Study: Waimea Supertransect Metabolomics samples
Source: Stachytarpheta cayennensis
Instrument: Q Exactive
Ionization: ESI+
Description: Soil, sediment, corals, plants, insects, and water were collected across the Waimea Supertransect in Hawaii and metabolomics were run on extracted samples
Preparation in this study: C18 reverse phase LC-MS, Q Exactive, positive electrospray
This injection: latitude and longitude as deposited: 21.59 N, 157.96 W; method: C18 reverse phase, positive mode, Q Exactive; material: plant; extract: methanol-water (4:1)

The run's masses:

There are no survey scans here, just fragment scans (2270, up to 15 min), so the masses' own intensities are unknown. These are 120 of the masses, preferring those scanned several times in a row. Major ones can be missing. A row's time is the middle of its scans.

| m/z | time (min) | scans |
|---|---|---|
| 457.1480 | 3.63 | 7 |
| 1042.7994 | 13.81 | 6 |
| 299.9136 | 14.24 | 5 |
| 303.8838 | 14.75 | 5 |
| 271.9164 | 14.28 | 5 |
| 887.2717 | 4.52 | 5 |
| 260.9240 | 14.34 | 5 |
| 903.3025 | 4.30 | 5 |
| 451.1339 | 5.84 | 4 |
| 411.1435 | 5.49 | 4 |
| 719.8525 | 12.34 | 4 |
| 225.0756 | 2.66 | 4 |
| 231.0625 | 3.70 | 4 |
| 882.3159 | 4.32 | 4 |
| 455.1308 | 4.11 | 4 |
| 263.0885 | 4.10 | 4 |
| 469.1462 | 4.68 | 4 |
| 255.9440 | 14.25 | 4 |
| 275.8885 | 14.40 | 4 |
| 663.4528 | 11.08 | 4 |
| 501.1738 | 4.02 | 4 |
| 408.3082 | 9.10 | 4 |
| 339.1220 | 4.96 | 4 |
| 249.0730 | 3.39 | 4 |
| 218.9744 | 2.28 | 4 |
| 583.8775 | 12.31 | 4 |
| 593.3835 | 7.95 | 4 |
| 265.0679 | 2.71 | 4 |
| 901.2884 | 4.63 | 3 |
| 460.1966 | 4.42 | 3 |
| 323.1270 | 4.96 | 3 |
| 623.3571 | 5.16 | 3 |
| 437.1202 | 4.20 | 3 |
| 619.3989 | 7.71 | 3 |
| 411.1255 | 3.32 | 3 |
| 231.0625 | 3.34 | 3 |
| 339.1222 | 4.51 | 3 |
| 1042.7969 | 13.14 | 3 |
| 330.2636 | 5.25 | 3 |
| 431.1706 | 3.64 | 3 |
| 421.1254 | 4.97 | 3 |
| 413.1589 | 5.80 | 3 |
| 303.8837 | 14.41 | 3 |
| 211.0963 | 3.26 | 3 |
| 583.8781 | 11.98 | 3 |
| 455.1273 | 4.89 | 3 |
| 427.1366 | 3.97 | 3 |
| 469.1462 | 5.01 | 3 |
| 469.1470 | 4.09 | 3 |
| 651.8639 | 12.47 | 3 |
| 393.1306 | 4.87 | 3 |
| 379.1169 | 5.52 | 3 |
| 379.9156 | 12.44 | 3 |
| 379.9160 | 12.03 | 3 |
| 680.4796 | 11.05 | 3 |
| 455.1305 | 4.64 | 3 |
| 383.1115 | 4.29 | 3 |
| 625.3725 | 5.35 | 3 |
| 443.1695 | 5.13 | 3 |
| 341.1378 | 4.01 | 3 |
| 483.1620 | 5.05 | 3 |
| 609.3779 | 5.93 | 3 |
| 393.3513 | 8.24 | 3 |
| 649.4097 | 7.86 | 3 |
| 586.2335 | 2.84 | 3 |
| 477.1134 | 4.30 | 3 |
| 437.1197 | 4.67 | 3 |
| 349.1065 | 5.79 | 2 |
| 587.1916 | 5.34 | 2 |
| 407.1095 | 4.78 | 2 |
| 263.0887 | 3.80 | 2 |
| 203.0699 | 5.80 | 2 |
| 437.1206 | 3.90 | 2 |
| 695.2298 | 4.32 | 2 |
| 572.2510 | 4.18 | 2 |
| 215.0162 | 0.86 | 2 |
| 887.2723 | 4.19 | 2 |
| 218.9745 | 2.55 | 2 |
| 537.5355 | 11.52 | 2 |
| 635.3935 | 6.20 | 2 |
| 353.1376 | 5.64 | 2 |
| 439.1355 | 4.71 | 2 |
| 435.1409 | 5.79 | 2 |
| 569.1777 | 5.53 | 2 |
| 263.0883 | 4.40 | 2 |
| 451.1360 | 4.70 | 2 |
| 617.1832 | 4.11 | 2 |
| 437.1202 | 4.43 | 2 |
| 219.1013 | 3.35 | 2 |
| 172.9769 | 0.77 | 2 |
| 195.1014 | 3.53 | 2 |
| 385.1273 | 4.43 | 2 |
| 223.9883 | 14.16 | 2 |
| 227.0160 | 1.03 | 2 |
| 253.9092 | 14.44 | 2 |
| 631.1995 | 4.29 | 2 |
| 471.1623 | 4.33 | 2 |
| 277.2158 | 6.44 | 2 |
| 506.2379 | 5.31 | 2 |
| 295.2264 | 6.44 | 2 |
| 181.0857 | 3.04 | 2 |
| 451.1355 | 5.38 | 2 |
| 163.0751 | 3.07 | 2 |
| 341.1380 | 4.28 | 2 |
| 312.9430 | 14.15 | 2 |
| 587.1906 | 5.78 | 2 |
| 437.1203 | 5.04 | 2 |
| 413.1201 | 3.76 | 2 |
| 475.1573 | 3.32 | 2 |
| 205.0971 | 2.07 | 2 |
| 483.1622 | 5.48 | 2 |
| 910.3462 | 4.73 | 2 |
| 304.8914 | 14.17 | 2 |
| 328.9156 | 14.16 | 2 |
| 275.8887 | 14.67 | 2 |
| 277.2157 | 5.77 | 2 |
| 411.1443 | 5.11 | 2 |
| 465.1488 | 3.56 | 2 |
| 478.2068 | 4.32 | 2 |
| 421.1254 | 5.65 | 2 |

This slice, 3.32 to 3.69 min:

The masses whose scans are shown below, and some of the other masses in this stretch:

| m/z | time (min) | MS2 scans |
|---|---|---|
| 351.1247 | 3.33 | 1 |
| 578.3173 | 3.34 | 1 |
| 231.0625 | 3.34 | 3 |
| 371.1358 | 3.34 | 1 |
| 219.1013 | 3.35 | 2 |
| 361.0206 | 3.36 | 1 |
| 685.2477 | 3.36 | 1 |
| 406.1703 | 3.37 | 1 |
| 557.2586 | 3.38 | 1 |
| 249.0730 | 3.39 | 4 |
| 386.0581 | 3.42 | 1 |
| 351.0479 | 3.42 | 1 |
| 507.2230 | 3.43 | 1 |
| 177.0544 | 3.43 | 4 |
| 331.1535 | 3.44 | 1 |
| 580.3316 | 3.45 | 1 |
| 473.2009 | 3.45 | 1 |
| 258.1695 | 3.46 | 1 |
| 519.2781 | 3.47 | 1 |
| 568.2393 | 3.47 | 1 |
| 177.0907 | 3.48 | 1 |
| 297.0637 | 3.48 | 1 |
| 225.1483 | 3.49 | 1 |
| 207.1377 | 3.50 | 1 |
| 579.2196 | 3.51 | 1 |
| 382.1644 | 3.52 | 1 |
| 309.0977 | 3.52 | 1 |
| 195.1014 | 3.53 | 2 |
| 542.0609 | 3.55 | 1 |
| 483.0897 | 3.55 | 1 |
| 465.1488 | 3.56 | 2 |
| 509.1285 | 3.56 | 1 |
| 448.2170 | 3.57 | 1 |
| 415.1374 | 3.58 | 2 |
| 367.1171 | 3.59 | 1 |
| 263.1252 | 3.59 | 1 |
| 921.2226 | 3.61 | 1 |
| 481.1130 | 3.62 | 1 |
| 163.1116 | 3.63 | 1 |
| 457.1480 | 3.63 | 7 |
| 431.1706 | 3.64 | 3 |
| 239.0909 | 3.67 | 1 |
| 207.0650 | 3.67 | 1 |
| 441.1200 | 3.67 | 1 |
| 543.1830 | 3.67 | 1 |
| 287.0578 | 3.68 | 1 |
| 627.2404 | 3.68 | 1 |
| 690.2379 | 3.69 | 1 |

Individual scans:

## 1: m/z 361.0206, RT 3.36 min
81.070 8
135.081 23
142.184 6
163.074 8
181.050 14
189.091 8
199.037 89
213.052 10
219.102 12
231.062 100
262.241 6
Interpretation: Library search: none. No confident formula. Small ions: 135.081 C9H11O+, 81.070 C6H9+.

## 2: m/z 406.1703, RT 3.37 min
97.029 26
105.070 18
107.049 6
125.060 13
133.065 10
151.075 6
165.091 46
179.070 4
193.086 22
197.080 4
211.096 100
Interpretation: Likely formula C17H24O10 ([M+NH4]+, ion C17H28NO10+). Class: Prenol lipids.
Peak assignments:
m/z 97.029 C5H5O2+
m/z 105.070 C8H9+
m/z 107.049 C7H7O+
m/z 125.060 C7H9O2+
m/z 133.065 C9H9O+
m/z 151.075 C9H11O2+
m/z 165.091 C10H13O2+
m/z 193.086 C11H13O3+
m/z 197.080 C10H13O4+
m/z 211.096 C11H15O4+

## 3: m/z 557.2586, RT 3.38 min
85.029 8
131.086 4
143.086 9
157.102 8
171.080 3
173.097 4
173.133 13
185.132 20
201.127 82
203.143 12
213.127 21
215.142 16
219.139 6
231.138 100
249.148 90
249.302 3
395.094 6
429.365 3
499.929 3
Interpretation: Ion formula C27H41O12+; adduct and structure open.
Peak assignments:
m/z 85.029 C4H5O2+
m/z 131.086 C10H11+
m/z 143.086 C11H11+
m/z 157.102 C12H13+
m/z 173.097 C12H13O+
m/z 173.133 C13H17+
m/z 185.132 C14H17+
m/z 201.127 C14H17O+
m/z 203.143 C14H19O+
m/z 213.127 C15H17O+
m/z 219.139 C14H19O2+
m/z 231.138 C15H19O2+
m/z 249.148 C15H21O3+

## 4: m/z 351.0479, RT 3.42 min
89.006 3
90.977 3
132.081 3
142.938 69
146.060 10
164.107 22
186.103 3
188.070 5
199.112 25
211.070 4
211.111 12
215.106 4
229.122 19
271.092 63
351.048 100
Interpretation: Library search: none. No confident formula. Losses from the precursor: SO3 to 271.092.

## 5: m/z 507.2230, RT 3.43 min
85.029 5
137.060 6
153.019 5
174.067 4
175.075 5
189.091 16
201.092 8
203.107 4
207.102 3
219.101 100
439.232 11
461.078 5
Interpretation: Likely formula C26H34O10 ([M+H]+, ion C26H35O10+).
Candidates for C26H34O10 [M+H]+, with the chance of each:
Aviculin, COc1cc(C2c3cc(O)c(OC)cc3CC(CO)C2COC2OC(C)C(O)C(O)C2O)ccc1O, p=17%
other, p=83%
Peak assignments:
m/z 85.029 C4H5O2+
m/z 137.060 C8H9O2+
m/z 153.019 C7H5O4+
m/z 175.075 C11H11O2+
m/z 189.091 C12H13O2+
m/z 201.092 C13H13O2+
m/z 219.101 C13H15O3+

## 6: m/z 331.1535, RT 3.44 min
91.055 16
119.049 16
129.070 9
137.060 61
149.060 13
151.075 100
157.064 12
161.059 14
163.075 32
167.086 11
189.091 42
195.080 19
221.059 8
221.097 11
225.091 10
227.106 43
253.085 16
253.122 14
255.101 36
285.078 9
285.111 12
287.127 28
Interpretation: Ion formula C19H23O5+; adduct and structure open.
Peak assignments:
m/z 91.055 C7H7+
m/z 119.049 C8H7O+
m/z 129.070 C10H9+
m/z 137.060 C8H9O2+
m/z 149.060 C9H9O2+
m/z 151.075 C9H11O2+
m/z 157.064 C11H9O+
m/z 161.059 C10H9O2+
m/z 163.075 C10H11O2+
m/z 167.086 C13H11+
m/z 189.091 C12H13O2+
m/z 195.080 C14H11O+
m/z 221.097 C16H13O+
m/z 225.091 C15H13O2+
m/z 227.106 C15H15O2+
m/z 253.122 C17H17O2+
m/z 255.101 C16H15O3+

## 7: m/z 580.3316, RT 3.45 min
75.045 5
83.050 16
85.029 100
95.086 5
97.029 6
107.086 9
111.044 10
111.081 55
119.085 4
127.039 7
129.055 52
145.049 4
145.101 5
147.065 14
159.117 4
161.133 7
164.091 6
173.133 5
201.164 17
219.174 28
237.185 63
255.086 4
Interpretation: Likely formula C27H46O12 ([M+NH4]+, ion C27H50NO12+).
Peak assignments:
m/z 75.045 C3H7O2+
m/z 83.050 C5H7O+
m/z 85.029 C4H5O2+
m/z 95.086 C7H11+
m/z 97.029 C5H5O2+
m/z 107.086 C8H11+
m/z 111.044 C6H7O2+
m/z 111.081 C7H11O+
m/z 127.039 C6H7O3+
m/z 129.055 C6H9O3+
m/z 145.049 C6H9O4+
m/z 145.101 C11H13+
m/z 147.065 C6H11O4+
m/z 159.117 C12H15+
m/z 161.133 C12H17+
m/z 164.091 C6H14NO4+
m/z 173.133 C13H17+
m/z 201.164 C15H21+
m/z 219.174 C15H23O+
m/z 237.185 C15H25O2+
m/z 255.086 C12H15O6+

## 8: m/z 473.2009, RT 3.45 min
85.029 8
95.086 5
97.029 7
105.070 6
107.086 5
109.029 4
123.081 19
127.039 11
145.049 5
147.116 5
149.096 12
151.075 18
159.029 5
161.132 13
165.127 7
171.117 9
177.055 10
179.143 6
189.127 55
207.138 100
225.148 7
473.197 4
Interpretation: Ion formula C22H33O11+; adduct and structure open.
Peak assignments:
m/z 85.029 C4H5O2+
m/z 95.086 C7H11+
m/z 97.029 C5H5O2+
m/z 105.070 C8H9+
m/z 107.086 C8H11+
m/z 109.029 C6H5O2+
m/z 123.081 C8H11O+
m/z 127.039 C6H7O3+
m/z 145.049 C6H9O4+
m/z 147.116 C11H15+
m/z 149.096 C10H13O+
m/z 151.075 C9H11O2+
m/z 159.029 C6H7O5+
m/z 161.132 C12H17+
m/z 165.127 C11H17O+
m/z 171.117 C13H15+
m/z 177.055 C10H9O3+
m/z 179.143 C12H19O+
m/z 189.127 C13H17O+
m/z 207.138 C13H19O2+
m/z 225.148 C13H21O3+
m/z 473.197 C22H33O11+ precursor

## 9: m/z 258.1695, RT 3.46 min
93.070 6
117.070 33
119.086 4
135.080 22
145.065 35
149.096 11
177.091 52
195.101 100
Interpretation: Ion formula C13H24NO4+; adduct and structure open.
Peak assignments:
m/z 93.070 C7H9+
m/z 117.070 C9H9+
m/z 119.086 C9H11+
m/z 135.080 C9H11O+
m/z 145.065 C10H9O+
m/z 149.096 C10H13O+
m/z 177.091 C11H13O2+
m/z 195.101 C11H15O3+

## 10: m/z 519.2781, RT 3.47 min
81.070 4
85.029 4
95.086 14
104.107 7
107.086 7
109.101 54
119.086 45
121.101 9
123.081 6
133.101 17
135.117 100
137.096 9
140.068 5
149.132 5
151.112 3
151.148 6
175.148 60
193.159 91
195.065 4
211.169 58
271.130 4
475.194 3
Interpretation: Likely formula C25H42O11 ([M+H]+, ion C25H43O11+). Class: Fatty Acyls.
Peak assignments:
m/z 81.070 C6H9+
m/z 95.086 C7H11+
m/z 107.086 C8H11+
m/z 109.101 C8H13+
m/z 119.086 C9H11+
m/z 121.101 C9H13+
m/z 123.081 C8H11O+
m/z 133.101 C10H13+
m/z 135.117 C10H15+
m/z 137.096 C9H13O+
m/z 149.132 C11H17+
m/z 151.148 C11H19+
m/z 175.148 C13H19+
m/z 193.159 C13H21O+
m/z 211.169 C13H23O2+

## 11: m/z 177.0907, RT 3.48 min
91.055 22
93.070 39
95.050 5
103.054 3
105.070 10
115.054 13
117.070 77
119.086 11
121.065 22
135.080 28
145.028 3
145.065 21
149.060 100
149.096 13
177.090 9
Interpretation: Ion formula C11H13O2+; adduct and structure open.
Peak assignments:
m/z 91.055 C7H7+
m/z 93.070 C7H9+
m/z 95.050 C6H7O+
m/z 105.070 C8H9+
m/z 115.054 C9H7+
m/z 117.070 C9H9+
m/z 119.086 C9H11+
m/z 121.065 C8H9O+
m/z 135.080 C9H11O+
m/z 145.065 C10H9O+
m/z 149.060 C9H9O2+
m/z 149.096 C10H13O+
m/z 177.090 C11H13O2+ precursor

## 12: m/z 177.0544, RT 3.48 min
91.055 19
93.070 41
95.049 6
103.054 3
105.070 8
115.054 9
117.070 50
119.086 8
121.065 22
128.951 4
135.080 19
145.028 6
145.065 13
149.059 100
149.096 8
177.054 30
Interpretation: Ion formula C10H9O3+; adduct and structure open.
Peak assignments:
m/z 91.055 C7H7+
m/z 93.070 C7H9+
m/z 95.049 C6H7O+
m/z 105.070 C8H9+
m/z 115.054 C9H7+
m/z 121.065 C8H9O+
m/z 145.028 C9H5O2+
m/z 149.059 C9H9O2+
m/z 177.054 C10H9O3+ precursor

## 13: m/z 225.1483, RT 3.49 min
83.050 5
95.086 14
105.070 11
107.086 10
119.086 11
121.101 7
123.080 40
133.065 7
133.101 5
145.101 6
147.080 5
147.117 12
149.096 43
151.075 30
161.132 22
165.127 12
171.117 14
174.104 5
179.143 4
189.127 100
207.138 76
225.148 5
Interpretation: Likely formula C13H20O3 ([M+H]+, ion C13H21O3+).
Peak assignments:
m/z 83.050 C5H7O+
m/z 95.086 C7H11+
m/z 105.070 C8H9+
m/z 107.086 C8H11+
m/z 119.086 C9H11+
m/z 121.101 C9H13+
m/z 123.080 C8H11O+
m/z 133.101 C10H13+
m/z 145.101 C11H13+
m/z 147.080 C10H11O+
m/z 147.117 C11H15+
m/z 149.096 C10H13O+
m/z 151.075 C9H11O2+
m/z 161.132 C12H17+
m/z 165.127 C11H17O+
m/z 171.117 C13H15+
m/z 179.143 C12H19O+
m/z 189.127 C13H17O+
m/z 207.138 C13H19O2+
m/z 225.148 C13H21O3+ precursor

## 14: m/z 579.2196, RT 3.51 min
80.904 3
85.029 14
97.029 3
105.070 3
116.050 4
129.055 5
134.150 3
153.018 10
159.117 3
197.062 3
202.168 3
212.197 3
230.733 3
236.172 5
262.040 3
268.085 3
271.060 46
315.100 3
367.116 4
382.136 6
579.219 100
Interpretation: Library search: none. No confident formula. Small ions: 159.117 C12H15+, 129.055 C6H9O3+, 116.050 C8H6N+, 105.070 C8H9+, 85.029 C4H5O2+.

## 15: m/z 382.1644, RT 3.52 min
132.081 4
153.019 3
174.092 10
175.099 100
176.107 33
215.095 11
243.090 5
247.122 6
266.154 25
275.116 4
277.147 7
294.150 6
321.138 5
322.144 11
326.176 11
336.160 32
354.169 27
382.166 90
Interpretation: Ion formula C22H24NO5+; adduct and structure open.
Peak assignments:
m/z 132.081 C9H10N+
m/z 174.092 C11H12NO+
m/z 175.099 C11H13NO+•
m/z 176.107 C11H14NO+
m/z 215.095 C13H13NO2+•
m/z 266.154 C18H20NO+
m/z 294.150 C19H20NO2+
m/z 322.144 C20H20NO3+
m/z 326.176 C20H24NO3+
m/z 336.160 C21H22NO3+
m/z 354.169 C21H24NO4+
m/z 382.166 C22H24NO5+ precursor

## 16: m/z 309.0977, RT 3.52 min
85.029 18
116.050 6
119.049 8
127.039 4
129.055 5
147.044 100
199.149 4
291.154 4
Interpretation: Ion formula C15H17O7+; adduct and structure open. Class: Cinnamic acids and derivatives.
Peak assignments:
m/z 85.029 C4H5O2+
m/z 119.049 C8H7O+
m/z 127.039 C6H7O3+
m/z 129.055 C6H9O3+
m/z 147.044 C9H7O2+

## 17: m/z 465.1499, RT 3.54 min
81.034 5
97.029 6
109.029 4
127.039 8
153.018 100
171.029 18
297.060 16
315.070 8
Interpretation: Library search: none. Tentative formulas, best first: C19H30O11P+, score 0.14. Small ions: 127.039 C6H7O3+, 97.029 C5H5O2+.

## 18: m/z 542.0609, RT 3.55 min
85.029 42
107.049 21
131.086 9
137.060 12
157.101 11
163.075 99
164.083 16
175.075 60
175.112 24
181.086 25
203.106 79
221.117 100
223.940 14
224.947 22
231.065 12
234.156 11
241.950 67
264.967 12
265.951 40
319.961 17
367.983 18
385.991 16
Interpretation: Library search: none. No confident formula. Small ions: 157.101 C12H13+, 131.086 C10H11+, 107.049 C7H7O+, 85.029 C4H5O2+.

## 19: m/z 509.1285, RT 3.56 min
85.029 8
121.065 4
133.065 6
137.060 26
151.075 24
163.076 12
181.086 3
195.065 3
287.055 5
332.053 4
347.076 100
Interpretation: Likely formula C23H24O13 ([M+H]+, ion C23H25O13+). Class: Flavonoids.
Peak assignments:
m/z 85.029 C4H5O2+
m/z 133.065 C9H9O+
m/z 137.060 C8H9O2+
m/z 151.075 C9H11O2+
m/z 163.076 C10H11O2+
m/z 287.055 C15H11O6+
m/z 347.076 C17H15O8+

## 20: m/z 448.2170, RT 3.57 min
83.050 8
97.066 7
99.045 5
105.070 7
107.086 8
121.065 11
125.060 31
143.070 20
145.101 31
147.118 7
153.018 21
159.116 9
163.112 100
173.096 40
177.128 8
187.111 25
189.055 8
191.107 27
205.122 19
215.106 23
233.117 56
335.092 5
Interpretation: Likely formula C20H30O10 ([M+NH4]+, ion C20H34NO10+).
Candidates for C20H30O10 [M+NH4]+, with the chance of each:
CC(C=CC(=O)O)=CC=CCC(OC1OC(CO)C(O)C(O)C1O)C(C)CC(=O)O, p=41%
other, p=59%
Peak assignments:
m/z 83.050 C5H7O+
m/z 97.066 C6H9O+
m/z 99.045 C5H7O2+
m/z 105.070 C8H9+
m/z 107.086 C8H11+
m/z 121.065 C8H9O+
m/z 125.060 C7H9O2+
m/z 143.070 C7H11O3+
m/z 145.101 C11H13+
m/z 147.118 C11H15+
m/z 153.018 C7H5O4+
m/z 159.116 C12H15+
m/z 163.112 C11H15O+
m/z 173.096 C12H13O+
m/z 177.128 C12H17O+
m/z 187.111 C13H15O+
m/z 189.055 C11H9O3+
m/z 191.107 C12H15O2+
m/z 205.122 C13H17O2+
m/z 215.106 C14H15O2+
m/z 233.117 C14H17O3+

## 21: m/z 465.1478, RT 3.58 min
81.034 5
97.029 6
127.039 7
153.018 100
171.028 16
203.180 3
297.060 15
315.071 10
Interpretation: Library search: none. No confident formula. Small ions: 127.039 C6H7O3+, 97.029 C5H5O2+, 81.034 C5H5O+.

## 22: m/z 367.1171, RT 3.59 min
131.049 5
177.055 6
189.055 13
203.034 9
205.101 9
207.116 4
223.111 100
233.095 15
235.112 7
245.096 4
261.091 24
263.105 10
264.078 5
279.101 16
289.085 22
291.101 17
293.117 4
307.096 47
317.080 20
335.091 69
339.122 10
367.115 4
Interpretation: Ion formula C21H19O6+; adduct and structure open.
Peak assignments:
m/z 131.049 C9H7O+
m/z 177.055 C10H9O3+
m/z 189.055 C11H9O3+
m/z 203.034 C11H7O4+
m/z 205.101 C16H13+
m/z 207.116 C16H15+
m/z 223.111 C16H15O+
m/z 235.112 C17H15O+
m/z 245.096 C18H13O+
m/z 261.091 C18H13O2+
m/z 291.101 C19H15O3+
m/z 293.117 C19H17O3+
m/z 317.080 C20H13O4+
m/z 335.091 C20H15O5+
m/z 339.122 C20H19O5+
m/z 367.115 C21H19O6+ precursor

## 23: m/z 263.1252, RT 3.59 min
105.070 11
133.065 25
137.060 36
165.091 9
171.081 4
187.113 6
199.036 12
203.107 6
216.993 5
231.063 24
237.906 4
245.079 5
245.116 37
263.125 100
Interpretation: Tentative composition C13H20NaO4+.
Peak assignments:
m/z 105.070 C8H9+
m/z 133.065 C9H9O+
m/z 137.060 C8H9O2+
m/z 165.091 C10H13O2+
m/z 171.081 C12H11O+
m/z 187.113 C13H15O+
m/z 203.107 C13H15O2+
m/z 245.116 C13H18NaO3+
m/z 263.125 C13H20NaO4+ precursor

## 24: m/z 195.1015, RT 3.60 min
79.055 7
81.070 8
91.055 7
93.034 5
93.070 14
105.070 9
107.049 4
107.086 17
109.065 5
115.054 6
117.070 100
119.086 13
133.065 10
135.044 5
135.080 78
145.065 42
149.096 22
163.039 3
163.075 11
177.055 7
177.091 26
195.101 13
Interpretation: Ion formula C11H15O3+; adduct and structure open.
Peak assignments:
m/z 79.055 C6H7+
m/z 81.070 C6H9+
m/z 91.055 C7H7+
m/z 93.034 C6H5O+
m/z 93.070 C7H9+
m/z 105.070 C8H9+
m/z 107.049 C7H7O+
m/z 107.086 C8H11+
m/z 109.065 C7H9O+
m/z 115.054 C9H7+
m/z 117.070 C9H9+
m/z 119.086 C9H11+
m/z 133.065 C9H9O+
m/z 135.044 C8H7O2+
m/z 135.080 C9H11O+
m/z 145.065 C10H9O+
m/z 149.096 C10H13O+
m/z 163.075 C10H11O2+
m/z 177.091 C11H13O2+
m/z 195.101 C11H15O3+ precursor

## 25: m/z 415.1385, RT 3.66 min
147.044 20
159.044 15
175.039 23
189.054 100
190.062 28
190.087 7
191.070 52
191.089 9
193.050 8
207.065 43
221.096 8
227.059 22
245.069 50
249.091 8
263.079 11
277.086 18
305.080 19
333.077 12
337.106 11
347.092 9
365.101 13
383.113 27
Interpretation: Tentative composition C22H23O8+. This ion alone may not settle the call.
Peak assignments:
m/z 147.044 C9H7O2+
m/z 159.044 C10H7O2+
m/z 175.039 C10H7O3+
m/z 189.054 C11H9O3+
m/z 190.062 C11H10O3+•
m/z 191.070 C11H11O3+
m/z 193.050 C10H9O4+
m/z 207.065 C11H11O4+
m/z 221.096 C16H13O+
m/z 249.091 C17H13O2+
m/z 277.086 C18H13O3+
m/z 305.080 C19H13O4+
m/z 333.077 C20H13O5+
m/z 347.092 C21H15O5+
m/z 383.113 C21H19O7+

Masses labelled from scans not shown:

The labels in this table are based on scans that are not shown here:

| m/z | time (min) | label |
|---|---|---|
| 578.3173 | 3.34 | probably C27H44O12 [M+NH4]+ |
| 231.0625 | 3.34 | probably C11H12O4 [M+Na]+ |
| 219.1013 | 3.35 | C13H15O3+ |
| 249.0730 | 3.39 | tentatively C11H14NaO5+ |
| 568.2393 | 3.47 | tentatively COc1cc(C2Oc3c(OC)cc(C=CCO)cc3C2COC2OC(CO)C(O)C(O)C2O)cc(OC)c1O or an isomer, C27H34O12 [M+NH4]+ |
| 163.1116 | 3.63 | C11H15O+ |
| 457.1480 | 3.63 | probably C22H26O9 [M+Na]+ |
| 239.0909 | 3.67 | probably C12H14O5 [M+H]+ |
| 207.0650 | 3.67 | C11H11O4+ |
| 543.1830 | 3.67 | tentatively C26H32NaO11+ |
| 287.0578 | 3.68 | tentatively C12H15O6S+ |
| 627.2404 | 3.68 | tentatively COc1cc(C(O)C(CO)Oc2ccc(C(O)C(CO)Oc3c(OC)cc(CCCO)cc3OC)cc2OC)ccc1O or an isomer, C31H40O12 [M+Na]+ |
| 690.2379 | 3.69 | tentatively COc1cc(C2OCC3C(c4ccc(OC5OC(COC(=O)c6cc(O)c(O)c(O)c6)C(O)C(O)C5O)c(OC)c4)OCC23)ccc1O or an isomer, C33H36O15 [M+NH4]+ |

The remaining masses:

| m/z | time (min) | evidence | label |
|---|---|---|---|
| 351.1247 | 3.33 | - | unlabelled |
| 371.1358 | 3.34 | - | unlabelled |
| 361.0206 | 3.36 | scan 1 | unlabelled |
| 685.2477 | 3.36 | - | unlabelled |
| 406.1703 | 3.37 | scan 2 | probably C17H24O10 [M+NH4]+ |
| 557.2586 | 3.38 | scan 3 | C27H41O12+ |
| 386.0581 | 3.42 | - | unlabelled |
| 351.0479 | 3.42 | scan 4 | unlabelled |
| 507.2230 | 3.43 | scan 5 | probably C26H34O10 [M+H]+ |
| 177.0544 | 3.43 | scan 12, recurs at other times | C10H9O3+ (perhaps background, or a peak's tail) |
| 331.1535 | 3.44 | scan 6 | C19H23O5+ |
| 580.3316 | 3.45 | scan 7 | probably C27H46O12 [M+NH4]+ |
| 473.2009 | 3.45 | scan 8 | C22H33O11+ |
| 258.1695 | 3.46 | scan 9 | C13H24NO4+ |
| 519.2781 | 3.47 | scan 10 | probably C25H42O11 [M+H]+ |
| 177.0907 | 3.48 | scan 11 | C11H13O2+ |
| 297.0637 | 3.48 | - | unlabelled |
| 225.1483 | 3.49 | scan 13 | probably C13H20O3 [M+H]+ |
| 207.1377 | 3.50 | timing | probably [M+H-H2O]+ of the molecule that gives 225.1483 (C13H20O3) |
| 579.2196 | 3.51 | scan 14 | unlabelled |
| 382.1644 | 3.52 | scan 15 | C22H24NO5+ |
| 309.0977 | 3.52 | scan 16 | C15H17O7+ |
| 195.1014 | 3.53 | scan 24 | C11H15O3+ |
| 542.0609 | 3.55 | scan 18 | unlabelled |
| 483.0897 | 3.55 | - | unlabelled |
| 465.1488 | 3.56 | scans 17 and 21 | unlabelled |
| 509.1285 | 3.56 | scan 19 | probably C23H24O13 [M+H]+ |
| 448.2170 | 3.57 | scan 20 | probably C20H30O10 [M+NH4]+ |
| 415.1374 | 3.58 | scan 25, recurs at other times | tentatively C22H23O8+ (perhaps background, or a peak's tail) |
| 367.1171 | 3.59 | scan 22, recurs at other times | C21H19O6+ (perhaps background, or a peak's tail) |
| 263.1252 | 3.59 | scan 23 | tentatively C13H20NaO4+ |
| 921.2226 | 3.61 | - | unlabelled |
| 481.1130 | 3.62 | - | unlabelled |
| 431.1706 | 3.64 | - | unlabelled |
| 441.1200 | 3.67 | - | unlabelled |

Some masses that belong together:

- At 3.49 min, 2 masses probably come from one molecule, C13H20O3: 225.1483 [M+H]+ and 207.1377 [M+H-H2O]+.